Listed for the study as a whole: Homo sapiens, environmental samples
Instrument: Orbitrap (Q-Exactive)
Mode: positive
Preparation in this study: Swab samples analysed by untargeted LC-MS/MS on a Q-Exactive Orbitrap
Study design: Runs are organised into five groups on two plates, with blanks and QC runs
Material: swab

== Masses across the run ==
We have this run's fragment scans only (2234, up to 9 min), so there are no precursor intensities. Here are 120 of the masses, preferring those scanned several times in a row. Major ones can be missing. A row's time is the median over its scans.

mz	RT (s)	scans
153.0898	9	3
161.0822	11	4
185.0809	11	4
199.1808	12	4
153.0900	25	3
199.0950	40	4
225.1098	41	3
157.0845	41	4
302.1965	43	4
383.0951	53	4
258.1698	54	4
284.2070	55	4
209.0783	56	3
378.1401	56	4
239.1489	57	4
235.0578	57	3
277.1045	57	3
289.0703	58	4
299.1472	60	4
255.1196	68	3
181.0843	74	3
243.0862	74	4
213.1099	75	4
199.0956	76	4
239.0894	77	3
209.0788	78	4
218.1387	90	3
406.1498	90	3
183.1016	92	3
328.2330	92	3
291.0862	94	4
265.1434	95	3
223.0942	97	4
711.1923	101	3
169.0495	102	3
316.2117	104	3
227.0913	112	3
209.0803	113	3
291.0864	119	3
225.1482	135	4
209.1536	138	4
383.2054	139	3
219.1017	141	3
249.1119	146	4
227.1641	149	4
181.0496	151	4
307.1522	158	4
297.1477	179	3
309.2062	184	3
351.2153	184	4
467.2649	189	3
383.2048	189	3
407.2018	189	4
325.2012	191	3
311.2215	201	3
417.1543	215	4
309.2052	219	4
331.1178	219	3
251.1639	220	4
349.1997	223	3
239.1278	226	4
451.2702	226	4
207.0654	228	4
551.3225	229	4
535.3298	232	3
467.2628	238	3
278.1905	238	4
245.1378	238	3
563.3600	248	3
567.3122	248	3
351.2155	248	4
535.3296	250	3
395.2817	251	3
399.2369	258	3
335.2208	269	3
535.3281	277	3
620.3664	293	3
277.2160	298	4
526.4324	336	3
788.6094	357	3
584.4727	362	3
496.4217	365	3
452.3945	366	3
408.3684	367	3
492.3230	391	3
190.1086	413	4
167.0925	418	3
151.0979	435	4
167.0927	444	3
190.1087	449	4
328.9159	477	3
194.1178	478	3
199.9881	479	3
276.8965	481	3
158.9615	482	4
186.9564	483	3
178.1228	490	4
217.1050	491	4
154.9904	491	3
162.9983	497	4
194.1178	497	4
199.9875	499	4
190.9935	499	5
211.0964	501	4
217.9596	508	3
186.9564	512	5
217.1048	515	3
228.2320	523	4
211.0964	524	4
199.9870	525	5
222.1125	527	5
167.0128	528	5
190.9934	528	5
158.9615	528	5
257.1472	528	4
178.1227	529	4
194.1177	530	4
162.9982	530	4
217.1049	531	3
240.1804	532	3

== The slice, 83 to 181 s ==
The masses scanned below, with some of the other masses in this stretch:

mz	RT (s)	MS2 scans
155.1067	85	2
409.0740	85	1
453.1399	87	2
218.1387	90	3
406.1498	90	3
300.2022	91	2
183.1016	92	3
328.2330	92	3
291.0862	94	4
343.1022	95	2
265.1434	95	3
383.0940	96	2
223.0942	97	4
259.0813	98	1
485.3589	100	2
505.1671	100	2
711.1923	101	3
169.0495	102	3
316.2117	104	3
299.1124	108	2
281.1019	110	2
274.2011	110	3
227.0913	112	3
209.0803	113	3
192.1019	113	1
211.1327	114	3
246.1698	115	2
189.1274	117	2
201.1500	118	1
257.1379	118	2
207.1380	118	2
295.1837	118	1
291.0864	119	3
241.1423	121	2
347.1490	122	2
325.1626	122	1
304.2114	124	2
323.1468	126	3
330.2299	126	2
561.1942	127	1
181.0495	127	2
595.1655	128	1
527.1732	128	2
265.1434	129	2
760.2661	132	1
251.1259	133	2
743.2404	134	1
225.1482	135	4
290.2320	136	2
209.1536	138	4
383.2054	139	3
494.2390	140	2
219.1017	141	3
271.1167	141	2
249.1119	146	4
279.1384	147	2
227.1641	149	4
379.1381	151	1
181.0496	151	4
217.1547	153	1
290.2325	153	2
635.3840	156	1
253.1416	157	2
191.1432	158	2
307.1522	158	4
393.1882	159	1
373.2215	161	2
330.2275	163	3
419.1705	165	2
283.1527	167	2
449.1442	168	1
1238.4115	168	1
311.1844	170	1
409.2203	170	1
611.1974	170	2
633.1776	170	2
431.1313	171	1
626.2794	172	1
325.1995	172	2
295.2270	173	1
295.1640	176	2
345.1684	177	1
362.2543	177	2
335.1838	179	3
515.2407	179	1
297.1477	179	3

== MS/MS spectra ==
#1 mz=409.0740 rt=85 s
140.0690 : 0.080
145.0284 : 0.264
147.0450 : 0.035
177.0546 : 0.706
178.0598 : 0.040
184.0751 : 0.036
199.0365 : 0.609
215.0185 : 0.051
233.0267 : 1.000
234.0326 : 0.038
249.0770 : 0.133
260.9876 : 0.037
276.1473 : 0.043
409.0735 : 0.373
Likely O-Feruloylgalactaric acid, COc1cc(C=CC(=O)OC(C(=O)O)C(O)C(O)C(O)C(=O)O)ccc1O (C16H18O11, [M+Na]+). Class: Organooxygen compounds.
Peak assignments:
- 409.0735 C16H18NaO11+ (precursor)
- 233.0267 C6H10NaO8+ (C10H8O3 lost)
- 215.0185 C8H7O7+ (C8H11NaO4 lost)
- 199.0365 C10H8NaO3+
- 177.0546 C10H9O3+ feruloyl acylium
- 145.0284 C9H5O2+
Candidates for C16H18O11 [M+Na]+, with the chance of each:
- O-Feruloylgalactaric acid, COc1cc(C=CC(=O)OC(C(=O)O)C(O)C(O)C(O)C(=O)O)ccc1O 83%
- not listed 17%

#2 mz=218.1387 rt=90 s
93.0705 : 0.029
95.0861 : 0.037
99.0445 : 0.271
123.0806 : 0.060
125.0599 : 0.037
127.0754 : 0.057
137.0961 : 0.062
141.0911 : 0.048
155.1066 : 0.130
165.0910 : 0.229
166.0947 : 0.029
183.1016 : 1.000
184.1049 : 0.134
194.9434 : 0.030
Likely formula C10H16O4 ([M+NH4]+, ion C10H20NO4+).
Peak assignments:
- 183.1016 C10H15O3+ (H2O + NH3 lost)
- 165.0910 C10H13O2+ (2 H2O + NH3 lost)
- 155.1066 C9H15O2+ (CH5NO2 lost)
- 141.0911 C8H13O2+ (C2H7NO2 lost)
- 137.0961 C9H13O+
- 127.0754 C7H11O2+ (C3H9NO2 lost)
- 99.0445 C5H7O2+ (C5H13NO2 lost)
Candidates for C10H16O4 [M+NH4]+, with the chance of each:
- 6,9-dioxo-decanoic acid, CC(=O)CCC(=O)CCCCC(=O)O 18%
- not listed 82%

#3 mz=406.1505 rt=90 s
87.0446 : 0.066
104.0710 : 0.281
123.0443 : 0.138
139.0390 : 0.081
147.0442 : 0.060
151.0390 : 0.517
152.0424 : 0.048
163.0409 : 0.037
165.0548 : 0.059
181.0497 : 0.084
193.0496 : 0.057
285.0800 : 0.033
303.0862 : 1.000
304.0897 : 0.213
Likely formula C20H23NO8 ([M+H]+, ion C20H24NO8+). Class: Flavonoids.
Peak assignments:
- 303.0862 C16H15O6+ (C4H9NO2 lost)
- 193.0496 C10H9O4+
- 181.0497 C9H9O4+
- 165.0548 C9H9O3+
- 151.0390 C8H7O3+
- 147.0442 C9H7O2+
- 139.0390 C7H7O3+
- 123.0443 C7H7O2+
- 104.0710 C4H10NO2+
- 87.0446 C4H7O2+
Candidates for C20H23NO8 [M+H]+, with the chance of each:
- O=C(O)CCCNCc1c(O)cc(O)c2c1OC(c1ccc(O)c(O)c1)C(O)C2 (in silico) 20%
- not listed 80%

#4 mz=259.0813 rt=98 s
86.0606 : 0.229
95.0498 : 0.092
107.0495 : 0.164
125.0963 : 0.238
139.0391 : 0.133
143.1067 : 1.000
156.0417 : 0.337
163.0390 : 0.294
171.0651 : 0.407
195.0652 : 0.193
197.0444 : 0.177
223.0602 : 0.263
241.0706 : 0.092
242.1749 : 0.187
Likely formula C11H14O7 ([M+H]+, ion C11H15O7+).
Peak assignments:
- 241.0706 C11H13O6+ (H2O lost)
- 223.0602 C11H11O5+ (2 H2O lost)
- 197.0444 C9H9O5+ (C2H6O2 lost)
- 195.0652 C10H11O4+ (CH2O2 + H2O lost)
- 171.0651 C8H11O4+ (C3H4O3 lost)
- 163.0390 C9H7O3+
- 156.0417 C7H8O4+•
- 143.1067 C8H15O2+ (C3O5 lost)
- 139.0391 C7H7O3+ (C4H8O4 lost)
- 107.0495 C7H7O+ (C4H8O6 lost)
- 95.0498 C6H7O+ (C5H8O6 lost)

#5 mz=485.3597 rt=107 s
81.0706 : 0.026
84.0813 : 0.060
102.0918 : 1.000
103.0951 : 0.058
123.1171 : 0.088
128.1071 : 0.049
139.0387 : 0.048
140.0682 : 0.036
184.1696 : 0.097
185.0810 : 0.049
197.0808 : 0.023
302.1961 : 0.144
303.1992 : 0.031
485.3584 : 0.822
Likely CC1(C)CC(OC(=O)CCC(=O)OC2CC(C)(C)N(CCO)C(C)(C)C2)CC(C)(C)N1CCO (C26H48N2O6, [M+H]+). Class: Piperidines.
Peak assignments:
- 485.3584 C26H49N2O6+ (precursor)
- 302.1961 C15H28NO5+ from *OC(=O)CCC(=O)OC1CC(C)(C)N(CCO)C(C)(C)C1
- 185.0810 C9H13O4+
- 184.1696 C11H22NO+ from *C1CC(C)(C)N(CCO)C(C)(C)C1
- 139.0387 C7H7O3+
- 128.1071 C7H14NO+
- 123.1171 C9H15+
- 102.0918 C5H12NO+
- 84.0813 C5H10N+ tetrahydropyridinium (piperidine type)
Candidates for C26H48N2O6 [M+H]+, with the chance of each:
- CC1(C)CC(OC(=O)CCC(=O)OC2CC(C)(C)N(CCO)C(C)(C)C2)CC(C)(C)N1CCO 72%
- CCON1C(C)(C)CC(OC(=O)CCC(=O)OC2CC(C)(C)N(OCC)C(C)(C)C2)CC1(C)C 4%
- not listed 24%

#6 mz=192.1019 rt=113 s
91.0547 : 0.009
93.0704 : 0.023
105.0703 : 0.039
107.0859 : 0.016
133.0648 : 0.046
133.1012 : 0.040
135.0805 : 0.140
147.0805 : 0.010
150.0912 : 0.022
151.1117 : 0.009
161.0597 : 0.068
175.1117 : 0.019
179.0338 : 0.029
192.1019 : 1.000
Composition C11H14NO2+; not identified further.
Peak assignments:
- 192.1019 C11H14NO2+ (precursor)
- 161.0597 C10H9O2+ (CH5N lost)
- 150.0912 C9H12NO+ (C2H2O lost)
- 147.0805 C10H11O+ (CH3NO lost)
- 133.1012 C10H13+ (CHNO2 lost)
- 133.0648 C9H9O+ (C2H5NO lost)
- 107.0859 C8H11+ (C3H3NO2 lost)
- 105.0703 C8H9+ (C3H5NO2 lost)
- 93.0704 C7H9+ (C4H5NO2 lost)
- 91.0547 C7H7+ (C4H7NO2 lost)

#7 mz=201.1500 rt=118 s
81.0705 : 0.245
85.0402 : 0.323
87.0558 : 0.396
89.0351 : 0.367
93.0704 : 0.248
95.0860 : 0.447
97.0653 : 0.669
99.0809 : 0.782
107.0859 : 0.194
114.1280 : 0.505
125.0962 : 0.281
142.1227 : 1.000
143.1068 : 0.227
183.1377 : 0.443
Ion formula probably C11H21O3+.
Peak assignments:
- 183.1377 C11H19O2+ (H2O lost)
- 143.1068 C8H15O2+ (C3H6O lost)
- 107.0859 C8H11+
- 99.0809 C6H11O+ (C5H10O2 lost)
- 97.0653 C6H9O+ (C5H12O2 lost)
- 95.0860 C7H11+ (C4H10O3 lost)
- 93.0704 C7H9+
- 81.0705 C6H9+ (C5H12O3 lost)

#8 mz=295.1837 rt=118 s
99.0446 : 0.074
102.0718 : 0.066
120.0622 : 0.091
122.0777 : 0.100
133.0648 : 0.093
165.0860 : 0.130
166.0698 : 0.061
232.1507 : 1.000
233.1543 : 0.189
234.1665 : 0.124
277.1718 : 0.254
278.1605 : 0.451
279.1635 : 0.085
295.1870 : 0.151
Not annotated.

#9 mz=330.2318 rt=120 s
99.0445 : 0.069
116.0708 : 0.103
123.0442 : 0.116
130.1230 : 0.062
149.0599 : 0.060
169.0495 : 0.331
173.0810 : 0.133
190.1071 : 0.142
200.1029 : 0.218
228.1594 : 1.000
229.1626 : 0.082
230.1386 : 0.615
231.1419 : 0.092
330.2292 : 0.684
Low-mass fragments fit 130.1230 C7H16NO+, 123.0442 C7H7O2+, 116.0708 C5H10NO2+, 99.0445 C5H7O2+.

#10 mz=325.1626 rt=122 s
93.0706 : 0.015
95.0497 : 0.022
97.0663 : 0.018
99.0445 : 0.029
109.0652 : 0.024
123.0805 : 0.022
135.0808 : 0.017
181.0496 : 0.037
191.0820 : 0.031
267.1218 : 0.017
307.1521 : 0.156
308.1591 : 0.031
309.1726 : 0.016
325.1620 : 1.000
Likely formula C15H26O6 ([M+Na]+, ion C15H26NaO6+).
Peak assignments:
- 325.1620 C15H26NaO6+ (precursor)
- 307.1521 C15H24NaO5+ (H2O lost)
- 109.0652 C7H9O+
- 99.0445 C5H7O2+
- 95.0497 C6H7O+
- 93.0706 C7H9+

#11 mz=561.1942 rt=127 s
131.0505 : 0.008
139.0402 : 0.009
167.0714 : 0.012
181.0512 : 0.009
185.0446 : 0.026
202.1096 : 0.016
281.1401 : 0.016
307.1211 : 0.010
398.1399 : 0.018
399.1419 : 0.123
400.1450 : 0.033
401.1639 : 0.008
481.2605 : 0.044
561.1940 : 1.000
Likely formula C26H34O12 ([M+Na]+, ion C26H34NaO12+).
Peak assignments:
- 561.1940 C26H34NaO12+ (precursor)
- 399.1419 C20H24NaO7+ (C6H10O5 lost)
- 185.0446 C8H9O5+
- 167.0714 C9H11O3+

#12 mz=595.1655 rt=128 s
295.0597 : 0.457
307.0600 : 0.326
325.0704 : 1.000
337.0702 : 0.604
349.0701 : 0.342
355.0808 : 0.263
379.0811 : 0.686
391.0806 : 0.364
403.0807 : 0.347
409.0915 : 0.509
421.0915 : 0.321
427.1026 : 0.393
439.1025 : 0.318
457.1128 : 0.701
C27H30O15, seen as [M+H]+. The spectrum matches Vicenin 2, O=c1cc(-c2ccc(O)cc2)oc2c(C3OC(CO)C(O)C(O)C3O)c(O)c(C3OC(CO)C(O)C(O)C3O)c(O)c12 (MSI level 2). Ambiguous: 5,7-dihydroxy-3-(4-hydroxyphenyl)-6,8-bis[3,4,5-trihydroxy-6-(hydroxymethyl)oxan-2-yl]chromen-4-one (O=c1c(-c2ccc(O)cc2)coc2c(C3OC(CO)C(O)C(O)C3O)c(O)c(C3OC(CO)C(O)C(O)C3O)c(O)c12) fits too. (Phenylpropanoids and polyketides / Flavonoids).
Peak assignments:
- 457.1128 C23H21O10+ (C4H10O5 lost)
- 427.1026 C22H19O9+ (C5H12O6 lost)
- 355.0808 C19H15O7+
- 337.0702 C19H13O6+
- 325.0704 C18H13O6+
- 307.0600 C18H11O5+
- 295.0597 C17H11O5+

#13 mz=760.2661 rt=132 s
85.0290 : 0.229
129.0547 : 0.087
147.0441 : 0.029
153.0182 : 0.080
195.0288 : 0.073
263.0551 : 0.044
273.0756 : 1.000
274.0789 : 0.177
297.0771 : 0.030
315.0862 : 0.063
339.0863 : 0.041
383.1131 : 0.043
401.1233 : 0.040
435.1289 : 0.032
Likely formula C33H42O19 ([M+NH4]+, ion C33H46NO19+). Class: Flavonoids.
Peak assignments:
- 383.1131 C21H19O7+
- 339.0863 C19H15O6+
- 315.0862 C17H15O6+
- 273.0756 C15H13O5+
- 263.0551 C13H11O6+
- 195.0288 C9H7O5+
- 153.0182 C7H5O4+
- 129.0547 C6H9O3+
- 85.0290 C4H5O2+
Candidates for C33H42O19 [M+NH4]+, with the chance of each:
- CC1OC(OCC2OC(Oc3cc(O)c4c(c3)OC(c3ccc(OC5OC(CO)C(O)C(O)C5O)cc3)CC4=O)C(O)C(O)C2O)C(O)C(O)C1O 16%
- CC1OC(OC2C(Oc3cc(O)c4c(c3)OC(c3ccc(O)cc3)CC4=O)OC(CO)C(O)C2O)C(O)C(O)C1OC1OC(CO)C(O)C(O)C1O 11%
- CC1OC(OC2C(Oc3cc(O)c4c(c3)OC(c3ccc(OC5OC(CO)C(O)C(O)C5O)cc3)CC4=O)OC(CO)C(O)C2O)C(O)C(O)C1O 9%
- not listed 64%

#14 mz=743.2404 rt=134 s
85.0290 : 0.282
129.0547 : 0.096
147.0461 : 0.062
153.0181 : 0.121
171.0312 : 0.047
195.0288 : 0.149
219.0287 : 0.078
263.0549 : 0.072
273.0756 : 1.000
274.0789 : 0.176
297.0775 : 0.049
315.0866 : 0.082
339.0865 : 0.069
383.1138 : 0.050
Elutes with scan 13, and together they fit one molecule, C33H42O19, as [M+NH4]+ there and [M+H]+ here. The ion is then C33H43O19+.
Peak assignments:
- 383.1138 C21H19O7+
- 339.0865 C19H15O6+
- 315.0866 C17H15O6+
- 273.0756 C15H13O5+
- 263.0549 C13H11O6+
- 219.0287 C11H7O5+
- 195.0288 C9H7O5+
- 153.0181 C7H5O4+
- 129.0547 C6H9O3+
- 85.0290 C4H5O2+

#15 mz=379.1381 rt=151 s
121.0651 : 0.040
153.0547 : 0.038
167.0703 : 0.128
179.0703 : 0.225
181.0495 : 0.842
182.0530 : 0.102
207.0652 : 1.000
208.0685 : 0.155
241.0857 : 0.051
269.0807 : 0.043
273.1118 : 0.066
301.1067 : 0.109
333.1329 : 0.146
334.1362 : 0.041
Likely formula C19H22O8 ([M+H]+, ion C19H23O8+).
Peak assignments:
- 333.1329 C18H21O6+ (CH2O2 lost)
- 301.1067 C17H17O5+ (C2H6O3 lost)
- 273.1118 C16H17O4+ (C3H6O4 lost)
- 269.0807 C16H13O4+
- 241.0857 C15H13O3+ (C4H10O5 lost)
- 207.0652 C11H11O4+ (C8H12O4 lost)
- 181.0495 C9H9O4+ (C10H14O4 lost)
- 179.0703 C10H11O3+
- 167.0703 C9H11O3+
Candidates for C19H22O8 [M+H]+, with the chance of each:
- COc1cc(C(=O)C(CO)c2cc(OC)c(O)c(OC)c2)cc(OC)c1O 18%
- COc1cc(C(=O)C(CO)Oc2c(OC)cccc2OC)cc(OC)c1O 7%
- not listed 75%

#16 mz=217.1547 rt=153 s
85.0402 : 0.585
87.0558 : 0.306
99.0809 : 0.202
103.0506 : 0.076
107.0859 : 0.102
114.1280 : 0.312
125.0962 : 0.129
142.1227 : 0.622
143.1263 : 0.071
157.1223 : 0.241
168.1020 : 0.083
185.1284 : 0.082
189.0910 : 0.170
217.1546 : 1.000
Ion formula probably C10H21N2O3+.
Peak assignments:
- 217.1546 C10H21N2O3+ (precursor)
- 185.1284 C9H17N2O2+ (CH4O lost)
- 168.1020 C9H14NO2+
- 157.1223 C9H17O2+ (CH4N2O lost)
- 142.1227 C8H16NO+ (C2H5NO2 lost)
- 114.1280 C7H16N+ (C3H5NO3 lost)
- 107.0859 C8H11+
- 103.0506 C3H7N2O2+ (C7H14O lost)
- 99.0809 C6H11O+ (C4H10N2O2 lost)
- 87.0558 C3H7N2O+ (C7H14O2 lost)
- 85.0402 C3H5N2O+ (C7H16O2 lost)

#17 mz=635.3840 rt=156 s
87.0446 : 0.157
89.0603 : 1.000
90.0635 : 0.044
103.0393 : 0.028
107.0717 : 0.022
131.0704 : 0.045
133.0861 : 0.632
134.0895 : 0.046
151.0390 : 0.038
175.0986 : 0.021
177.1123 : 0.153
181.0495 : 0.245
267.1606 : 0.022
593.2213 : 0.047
Likely HO-PEG14-OH, OCCOCCOCCOCCOCCOCCOCCOCCOCCOCCOCCOCCOCCOCCO (C28H58O15, [M+H]+). Class: Organooxygen compounds.
Peak assignments:
- 181.0495 C9H9O4+
- 177.1123 C8H17O4+ from *CCOCCOCCOCCO
- 133.0861 C6H13O3+ from *CCOCCOCCO
- 131.0704 C6H11O3+
- 89.0603 C4H9O2+ from *CCOCCO
- 87.0446 C4H7O2+
Candidates for C28H58O15 [M+H]+, with the chance of each:
- HO-PEG14-OH, OCCOCCOCCOCCOCCOCCOCCOCCOCCOCCOCCOCCOCCOCCO 82%
- not listed 18%

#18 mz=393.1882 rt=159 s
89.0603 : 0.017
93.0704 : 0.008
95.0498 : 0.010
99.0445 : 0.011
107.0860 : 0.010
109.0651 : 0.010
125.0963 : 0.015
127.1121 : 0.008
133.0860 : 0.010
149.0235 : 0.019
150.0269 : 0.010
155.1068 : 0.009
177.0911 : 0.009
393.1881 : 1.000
Ion formula probably C19H30NaO7+. This scan alone may not settle the call.
Peak assignments:
- 393.1881 C19H30NaO7+ (precursor)
- 177.0911 C11H13O2+
- 155.1068 C9H15O2+
- 149.0235 C8H5O3+
- 133.0860 C6H13O3+
- 127.1121 C8H15O+
- 109.0651 C7H9O+
- 107.0860 C8H11+
- 99.0445 C5H7O2+
- 95.0498 C6H7O+
- 93.0704 C7H9+
- 89.0603 C4H9O2+

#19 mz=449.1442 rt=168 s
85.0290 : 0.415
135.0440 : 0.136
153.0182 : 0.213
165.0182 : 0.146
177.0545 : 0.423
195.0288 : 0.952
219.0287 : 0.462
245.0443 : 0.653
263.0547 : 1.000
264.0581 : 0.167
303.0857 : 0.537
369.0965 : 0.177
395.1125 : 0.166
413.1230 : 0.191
Composition C22H25O10+; not identified further. Class: Flavonoids.
Peak assignments:
- 413.1230 C22H21O8+ (2 H2O lost)
- 395.1125 C22H19O7+ (3 H2O lost)
- 369.0965 C20H17O7+
- 303.0857 C16H15O6+ (C6H10O4 lost)
- 263.0547 C13H11O6+ (C9H14O4 lost)
- 245.0443 C13H9O5+
- 219.0287 C11H7O5+
- 195.0288 C9H7O5+
- 177.0545 C10H9O3+
- 165.0182 C8H5O4+
- 153.0182 C7H5O4+
- 135.0440 C8H7O2+
- 85.0290 C4H5O2+

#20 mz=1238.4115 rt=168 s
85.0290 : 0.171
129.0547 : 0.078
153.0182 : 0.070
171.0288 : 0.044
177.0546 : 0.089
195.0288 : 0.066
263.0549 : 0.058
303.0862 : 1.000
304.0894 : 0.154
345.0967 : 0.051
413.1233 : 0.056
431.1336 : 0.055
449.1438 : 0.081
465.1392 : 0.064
Likely Hesperidin, COc1ccc(C2CC(=O)c3c(O)cc(OC4OC(COC5OC(C)C(O)C(O)C5O)C(O)C(O)C4O)cc3O2)cc1O or a close isomer (C28H34O15, [2M+NH4]+). Class: Flavonoids. Another ion of the same compound would help confirm this.
Peak assignments:
- 465.1392 C22H25O11+
- 449.1438 C22H25O10+
- 431.1336 C22H23O9+
- 413.1233 C22H21O8+
- 345.0967 C18H17O7+
- 303.0862 C16H15O6+
- 263.0549 C13H11O6+
- 195.0288 C9H7O5+
- 177.0546 C10H9O3+
- 171.0288 C7H7O5+
- 153.0182 C7H5O4+
- 129.0547 C6H9O3+
- 85.0290 C4H5O2+

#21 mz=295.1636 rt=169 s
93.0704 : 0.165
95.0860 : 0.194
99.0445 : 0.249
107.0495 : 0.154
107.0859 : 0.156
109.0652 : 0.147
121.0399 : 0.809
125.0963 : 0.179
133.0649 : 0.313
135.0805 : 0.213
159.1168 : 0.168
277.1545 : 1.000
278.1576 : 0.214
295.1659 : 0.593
Likely formula C15H22N2O4 ([M+H]+, ion C15H23N2O4+).
Peak assignments:
- 295.1659 C15H23N2O4+ (precursor)
- 277.1545 C15H21N2O3+ (H2O lost)
- 159.1168 C12H15+ (C3H8N2O4 lost)
- 133.0649 C9H9O+ (C6H14N2O3 lost)
- 121.0399 C6H5N2O+ (C9H18O3 lost)
- 109.0652 C7H9O+ (C8H14N2O3 lost)
- 107.0859 C8H11+ (C7H12N2O4 lost)
- 107.0495 C7H7O+ (C8H16N2O3 lost)
- 99.0445 C5H7O2+ (C10H16N2O2 lost)
- 95.0860 C7H11+
- 93.0704 C7H9+

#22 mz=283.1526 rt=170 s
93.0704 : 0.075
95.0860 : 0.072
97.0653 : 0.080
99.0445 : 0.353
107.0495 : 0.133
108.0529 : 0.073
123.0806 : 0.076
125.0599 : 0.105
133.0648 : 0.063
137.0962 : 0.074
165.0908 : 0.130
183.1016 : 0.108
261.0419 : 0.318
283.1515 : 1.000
Low-mass fragments fit 137.0962 C9H13O+, 125.0599 C7H9O2+, 107.0495 C7H7O+, 99.0445 C5H7O2+, 97.0653 C6H9O+, 95.0860 C7H11+, 93.0704 C7H9+.

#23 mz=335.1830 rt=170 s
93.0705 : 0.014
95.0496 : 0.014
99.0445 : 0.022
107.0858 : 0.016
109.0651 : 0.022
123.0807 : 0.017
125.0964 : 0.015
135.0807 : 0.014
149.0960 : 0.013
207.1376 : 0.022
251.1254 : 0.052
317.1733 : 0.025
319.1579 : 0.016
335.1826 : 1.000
Likely formula C17H28O5 ([M+Na]+, ion C17H28NaO5+). This scan alone may not settle the call.
Peak assignments:
- 335.1826 C17H28NaO5+ (precursor)
- 317.1733 C17H26NaO4+ (H2O lost)
- 251.1254 C12H20NaO4+ (C5H8O lost)
- 207.1376 C13H19O2+ (C4H9NaO3 lost)
- 149.0960 C10H13O+ (C7H15NaO4 lost)
- 109.0651 C7H9O+
- 107.0858 C8H11+
- 99.0445 C5H7O2+
- 95.0496 C6H7O+
- 93.0705 C7H9+

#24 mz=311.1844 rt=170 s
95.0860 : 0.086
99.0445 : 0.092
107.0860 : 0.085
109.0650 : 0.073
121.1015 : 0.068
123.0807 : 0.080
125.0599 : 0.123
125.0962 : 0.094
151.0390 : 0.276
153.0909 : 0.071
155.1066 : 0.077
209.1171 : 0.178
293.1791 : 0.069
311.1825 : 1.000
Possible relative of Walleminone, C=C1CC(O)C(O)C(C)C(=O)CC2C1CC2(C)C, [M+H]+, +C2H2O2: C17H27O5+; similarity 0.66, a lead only. Ranked ion formulas (unconfirmed): C17H27O5+, score 0.35. Low-mass fragments fit 155.1066 C9H15O2+, 125.0599 C7H9O2+, 121.1015 C9H13+, 109.0650 C7H9O+, 107.0860 C8H11+, 99.0445 C5H7O2+, 95.0860 C7H11+.

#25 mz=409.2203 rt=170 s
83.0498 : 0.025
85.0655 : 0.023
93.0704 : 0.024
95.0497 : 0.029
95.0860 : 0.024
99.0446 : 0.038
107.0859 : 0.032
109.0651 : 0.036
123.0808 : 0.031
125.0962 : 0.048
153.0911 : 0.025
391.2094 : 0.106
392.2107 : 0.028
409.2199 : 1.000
Likely formula C20H34O7 ([M+Na]+, ion C20H34NaO7+).
Peak assignments:
- 409.2199 C20H34NaO7+ (precursor)
- 391.2094 C20H32NaO6+ (H2O lost)
- 153.0911 C9H13O2+
- 109.0651 C7H9O+
- 107.0859 C8H11+
- 99.0446 C5H7O2+
- 95.0860 C7H11+
- 95.0497 C6H7O+
- 93.0704 C7H9+
- 85.0655 C5H9O+
- 83.0498 C5H7O+

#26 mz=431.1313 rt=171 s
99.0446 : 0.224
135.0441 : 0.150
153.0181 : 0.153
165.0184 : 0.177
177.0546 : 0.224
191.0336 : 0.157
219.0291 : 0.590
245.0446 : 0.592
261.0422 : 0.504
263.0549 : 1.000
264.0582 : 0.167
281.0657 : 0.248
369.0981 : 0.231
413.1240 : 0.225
Ion formula probably C20H24NaO9+.
Peak assignments:
- 281.0657 C13H13O7+ (C7H11NaO2 lost)
- 263.0549 C13H11O6+ (C7H13NaO3 lost)
- 245.0446 C13H9O5+ (C7H15NaO4 lost)
- 219.0291 C11H7O5+
- 191.0336 C10H7O4+
- 177.0546 C10H9O3+
- 165.0184 C8H5O4+
- 153.0181 C7H5O4+
- 135.0441 C8H7O2+
- 99.0446 C5H7O2+

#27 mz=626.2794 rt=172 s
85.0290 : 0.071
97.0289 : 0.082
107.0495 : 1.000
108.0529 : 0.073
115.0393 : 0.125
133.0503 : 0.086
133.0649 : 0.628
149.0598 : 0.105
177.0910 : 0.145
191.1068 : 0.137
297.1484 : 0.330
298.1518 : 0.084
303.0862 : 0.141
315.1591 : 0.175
Likely formula C30H40O13 ([M+NH4]+, ion C30H44NO13+). Class: Diarylheptanoids.
Peak assignments:
- 315.1591 C19H23O4+
- 303.0862 C16H15O6+
- 297.1484 C19H21O3+
- 191.1068 C12H15O2+
- 177.0910 C11H13O2+
- 149.0598 C9H9O2+
- 133.0649 C9H9O+
- 133.0503 C5H9O4+
- 115.0393 C5H7O3+
- 107.0495 C7H7O+
- 97.0289 C5H5O2+
- 85.0290 C4H5O2+
Candidates for C30H40O13 [M+NH4]+, with the chance of each:
- O=C(CCc1ccc(O)cc1)CC(CCc1ccc(O)cc1)OC1OC(CO)C(O)C(O)C1OC1OCC(O)(CO)C1O 5%
- O=C(CCc1ccc(O)cc1)CC(CCc1ccc(O)cc1)OC1OC(COC2OC(CO)C(O)C2O)C(O)C(O)C1O 4%
- O=C(CCc1ccc(O)cc1)CC(CCc1ccc(O)cc1)OC1OC(COC2OCC(O)(CO)C2O)C(O)C(O)C1O 4%
- O=C(CCc1ccc(O)cc1)CC(CCc1ccc(O)cc1)OC1OCC(O)C(OC2OC(CO)C(O)C(O)C2O)C1O 3%
- not listed 84%

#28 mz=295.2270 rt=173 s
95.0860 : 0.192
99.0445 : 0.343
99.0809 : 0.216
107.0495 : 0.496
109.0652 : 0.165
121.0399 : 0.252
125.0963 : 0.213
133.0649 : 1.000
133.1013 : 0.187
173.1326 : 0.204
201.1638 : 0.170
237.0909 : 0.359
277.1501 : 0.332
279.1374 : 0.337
Likely formula C18H30O3 ([M+H]+, ion C18H31O3+).
Peak assignments:
- 201.1638 C15H21+
- 133.1013 C10H13+ (C8H18O3 lost)
- 133.0649 C9H9O+
- 109.0652 C7H9O+ (C11H22O2 lost)
- 107.0495 C7H7O+ (C11H24O2 lost)
- 99.0809 C6H11O+ (C12H20O2 lost)
- 99.0445 C5H7O2+ (C13H24O lost)
- 95.0860 C7H11+

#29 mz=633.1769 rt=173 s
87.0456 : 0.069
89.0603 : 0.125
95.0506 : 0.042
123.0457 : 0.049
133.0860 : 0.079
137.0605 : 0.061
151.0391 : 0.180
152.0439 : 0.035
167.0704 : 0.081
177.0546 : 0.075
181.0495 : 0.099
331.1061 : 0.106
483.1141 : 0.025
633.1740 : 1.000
Low-mass fragments fit 133.0860 C6H13O3+, 89.0603 C4H9O2+.

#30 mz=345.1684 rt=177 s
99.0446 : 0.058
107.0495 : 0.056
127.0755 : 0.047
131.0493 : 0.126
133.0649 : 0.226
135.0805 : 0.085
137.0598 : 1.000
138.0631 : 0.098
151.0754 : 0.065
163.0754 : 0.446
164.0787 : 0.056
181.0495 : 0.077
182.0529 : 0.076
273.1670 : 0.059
Composition C20H25O5+; not identified further.
Peak assignments:
- 181.0495 C9H9O4+ (C11H16O lost)
- 163.0754 C10H11O2+ (C10H14O3 lost)
- 151.0754 C9H11O2+ (C11H14O3 lost)
- 137.0598 C8H9O2+
- 133.0649 C9H9O+
- 131.0493 C9H7O+
- 127.0755 C7H11O2+
- 107.0495 C7H7O+
- 99.0446 C5H7O2+

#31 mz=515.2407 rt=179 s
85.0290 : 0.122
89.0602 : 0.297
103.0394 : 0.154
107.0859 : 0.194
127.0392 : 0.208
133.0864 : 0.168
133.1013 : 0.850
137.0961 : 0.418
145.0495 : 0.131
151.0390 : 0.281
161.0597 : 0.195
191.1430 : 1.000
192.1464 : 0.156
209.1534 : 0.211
Low-mass fragments fit 145.0495 C6H9O4+, 137.0961 C9H13O+, 133.1013 C10H13+, 133.0864 C6H13O3+, 127.0392 C6H7O3+, 107.0859 C8H11+, 103.0394 C4H7O3+, 89.0602 C4H9O2+, 85.0290 C4H5O2+.

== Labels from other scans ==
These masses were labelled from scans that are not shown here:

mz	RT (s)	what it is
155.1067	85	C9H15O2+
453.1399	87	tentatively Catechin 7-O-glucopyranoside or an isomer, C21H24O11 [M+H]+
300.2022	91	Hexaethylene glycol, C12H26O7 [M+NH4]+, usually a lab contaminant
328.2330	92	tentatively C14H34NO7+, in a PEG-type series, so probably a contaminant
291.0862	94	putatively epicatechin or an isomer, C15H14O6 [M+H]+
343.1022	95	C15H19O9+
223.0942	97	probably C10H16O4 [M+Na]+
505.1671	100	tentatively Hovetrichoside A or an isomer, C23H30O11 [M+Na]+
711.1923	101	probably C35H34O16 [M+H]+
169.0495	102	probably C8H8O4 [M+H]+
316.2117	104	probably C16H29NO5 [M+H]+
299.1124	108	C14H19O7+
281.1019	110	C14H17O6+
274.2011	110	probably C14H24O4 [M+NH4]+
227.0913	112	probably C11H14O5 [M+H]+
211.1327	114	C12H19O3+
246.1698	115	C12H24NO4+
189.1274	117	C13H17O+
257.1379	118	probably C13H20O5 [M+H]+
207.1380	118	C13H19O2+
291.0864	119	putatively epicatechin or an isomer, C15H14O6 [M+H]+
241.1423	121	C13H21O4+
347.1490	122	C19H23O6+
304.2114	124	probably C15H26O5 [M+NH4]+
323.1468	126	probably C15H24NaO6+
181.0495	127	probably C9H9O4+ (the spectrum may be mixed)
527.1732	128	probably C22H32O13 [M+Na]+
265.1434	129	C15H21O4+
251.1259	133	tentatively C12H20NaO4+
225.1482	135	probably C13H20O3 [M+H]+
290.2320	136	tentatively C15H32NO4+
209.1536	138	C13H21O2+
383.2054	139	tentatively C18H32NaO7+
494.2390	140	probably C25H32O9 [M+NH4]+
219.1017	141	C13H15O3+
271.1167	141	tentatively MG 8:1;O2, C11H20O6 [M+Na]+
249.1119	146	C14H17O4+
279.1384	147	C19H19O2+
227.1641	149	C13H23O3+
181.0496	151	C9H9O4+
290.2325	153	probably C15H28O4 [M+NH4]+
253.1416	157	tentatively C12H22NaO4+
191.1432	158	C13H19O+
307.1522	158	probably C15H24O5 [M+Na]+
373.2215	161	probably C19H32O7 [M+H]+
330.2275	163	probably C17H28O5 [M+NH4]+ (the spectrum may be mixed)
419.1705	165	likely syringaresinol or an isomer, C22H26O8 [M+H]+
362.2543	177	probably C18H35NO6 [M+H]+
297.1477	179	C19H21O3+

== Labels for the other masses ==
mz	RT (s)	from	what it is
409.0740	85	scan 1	likely O-Feruloylgalactaric acid, C16H18O11 [M+Na]+
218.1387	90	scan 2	probably C10H16O4 [M+NH4]+
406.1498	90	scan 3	probably C20H23NO8 [M+H]+
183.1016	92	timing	probably [M+H-H2O]+ of the molecule that gives 218.1387 (C10H16O4)
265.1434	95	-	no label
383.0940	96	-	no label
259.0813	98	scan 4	probably C11H14O7 [M+H]+
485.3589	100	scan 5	likely CC1(C)CC(OC(=O)CCC(=O)OC2CC(C)(C)N(CCO)C(C)(C)C2)CC(C)(C)N1CCO, C26H48N2O6 [M+H]+, usually a lab contaminant
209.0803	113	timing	probably [M+H-H2O]+ of the molecule that gives 227.0913 (C11H14O5)
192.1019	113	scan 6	C11H14NO2+
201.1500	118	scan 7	tentatively C11H21O3+
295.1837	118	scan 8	no label
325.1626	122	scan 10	probably C15H26O6 [M+Na]+
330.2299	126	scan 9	no label
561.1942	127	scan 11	probably C26H34O12 [M+Na]+
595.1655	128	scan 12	putatively Vicenin 2 or an isomer, C27H30O15 [M+H]+
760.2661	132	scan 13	probably C33H42O19 [M+NH4]+
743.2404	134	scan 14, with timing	probably [M+H]+ of the molecule that gives 760.2661 (C33H42O19)
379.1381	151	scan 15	probably C19H22O8 [M+H]+
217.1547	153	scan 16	tentatively C10H21N2O3+
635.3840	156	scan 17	likely HO-PEG14-OH, C28H58O15 [M+H]+, usually a lab contaminant
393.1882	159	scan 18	tentatively C19H30NaO7+
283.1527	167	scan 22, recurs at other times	no label (perhaps background, or a peak's tail)
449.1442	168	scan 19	C22H25O10+
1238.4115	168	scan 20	likely Hesperidin or an isomer, C28H34O15 [2M+NH4]+
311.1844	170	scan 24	no label
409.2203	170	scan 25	probably C20H34O7 [M+Na]+
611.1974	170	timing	probably [M+H]+ of the molecule that gives 1238.4115 (likely Hesperidin or an isomer)
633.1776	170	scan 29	no label
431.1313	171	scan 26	tentatively C20H24NaO9+
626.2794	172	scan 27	probably C30H40O13 [M+NH4]+
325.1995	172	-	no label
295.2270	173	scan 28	probably C18H30O3 [M+H]+
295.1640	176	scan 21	probably C15H22N2O4 [M+H]+
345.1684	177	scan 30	C20H25O5+
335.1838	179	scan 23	probably C17H28O5 [M+Na]+
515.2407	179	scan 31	no label

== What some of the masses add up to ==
- At 90 s, 2 masses probably come from one molecule, C10H16O4: 218.1387 [M+NH4]+ and 183.1016 [M+H-H2O]+.
- At 112 s, 2 masses probably come from one molecule, C11H14O5: 227.0913 [M+H]+ and 209.0803 [M+H-H2O]+.
- At 132 s, 2 masses probably come from one molecule, C33H42O19: 760.2661 [M+NH4]+ and 743.2404 [M+H]+.
- At 168 s, 2 masses probably come from one molecule, likely Hesperidin or an isomer (C28H34O15): 1238.4115 [2M+NH4]+ and 611.1974 [M+H]+.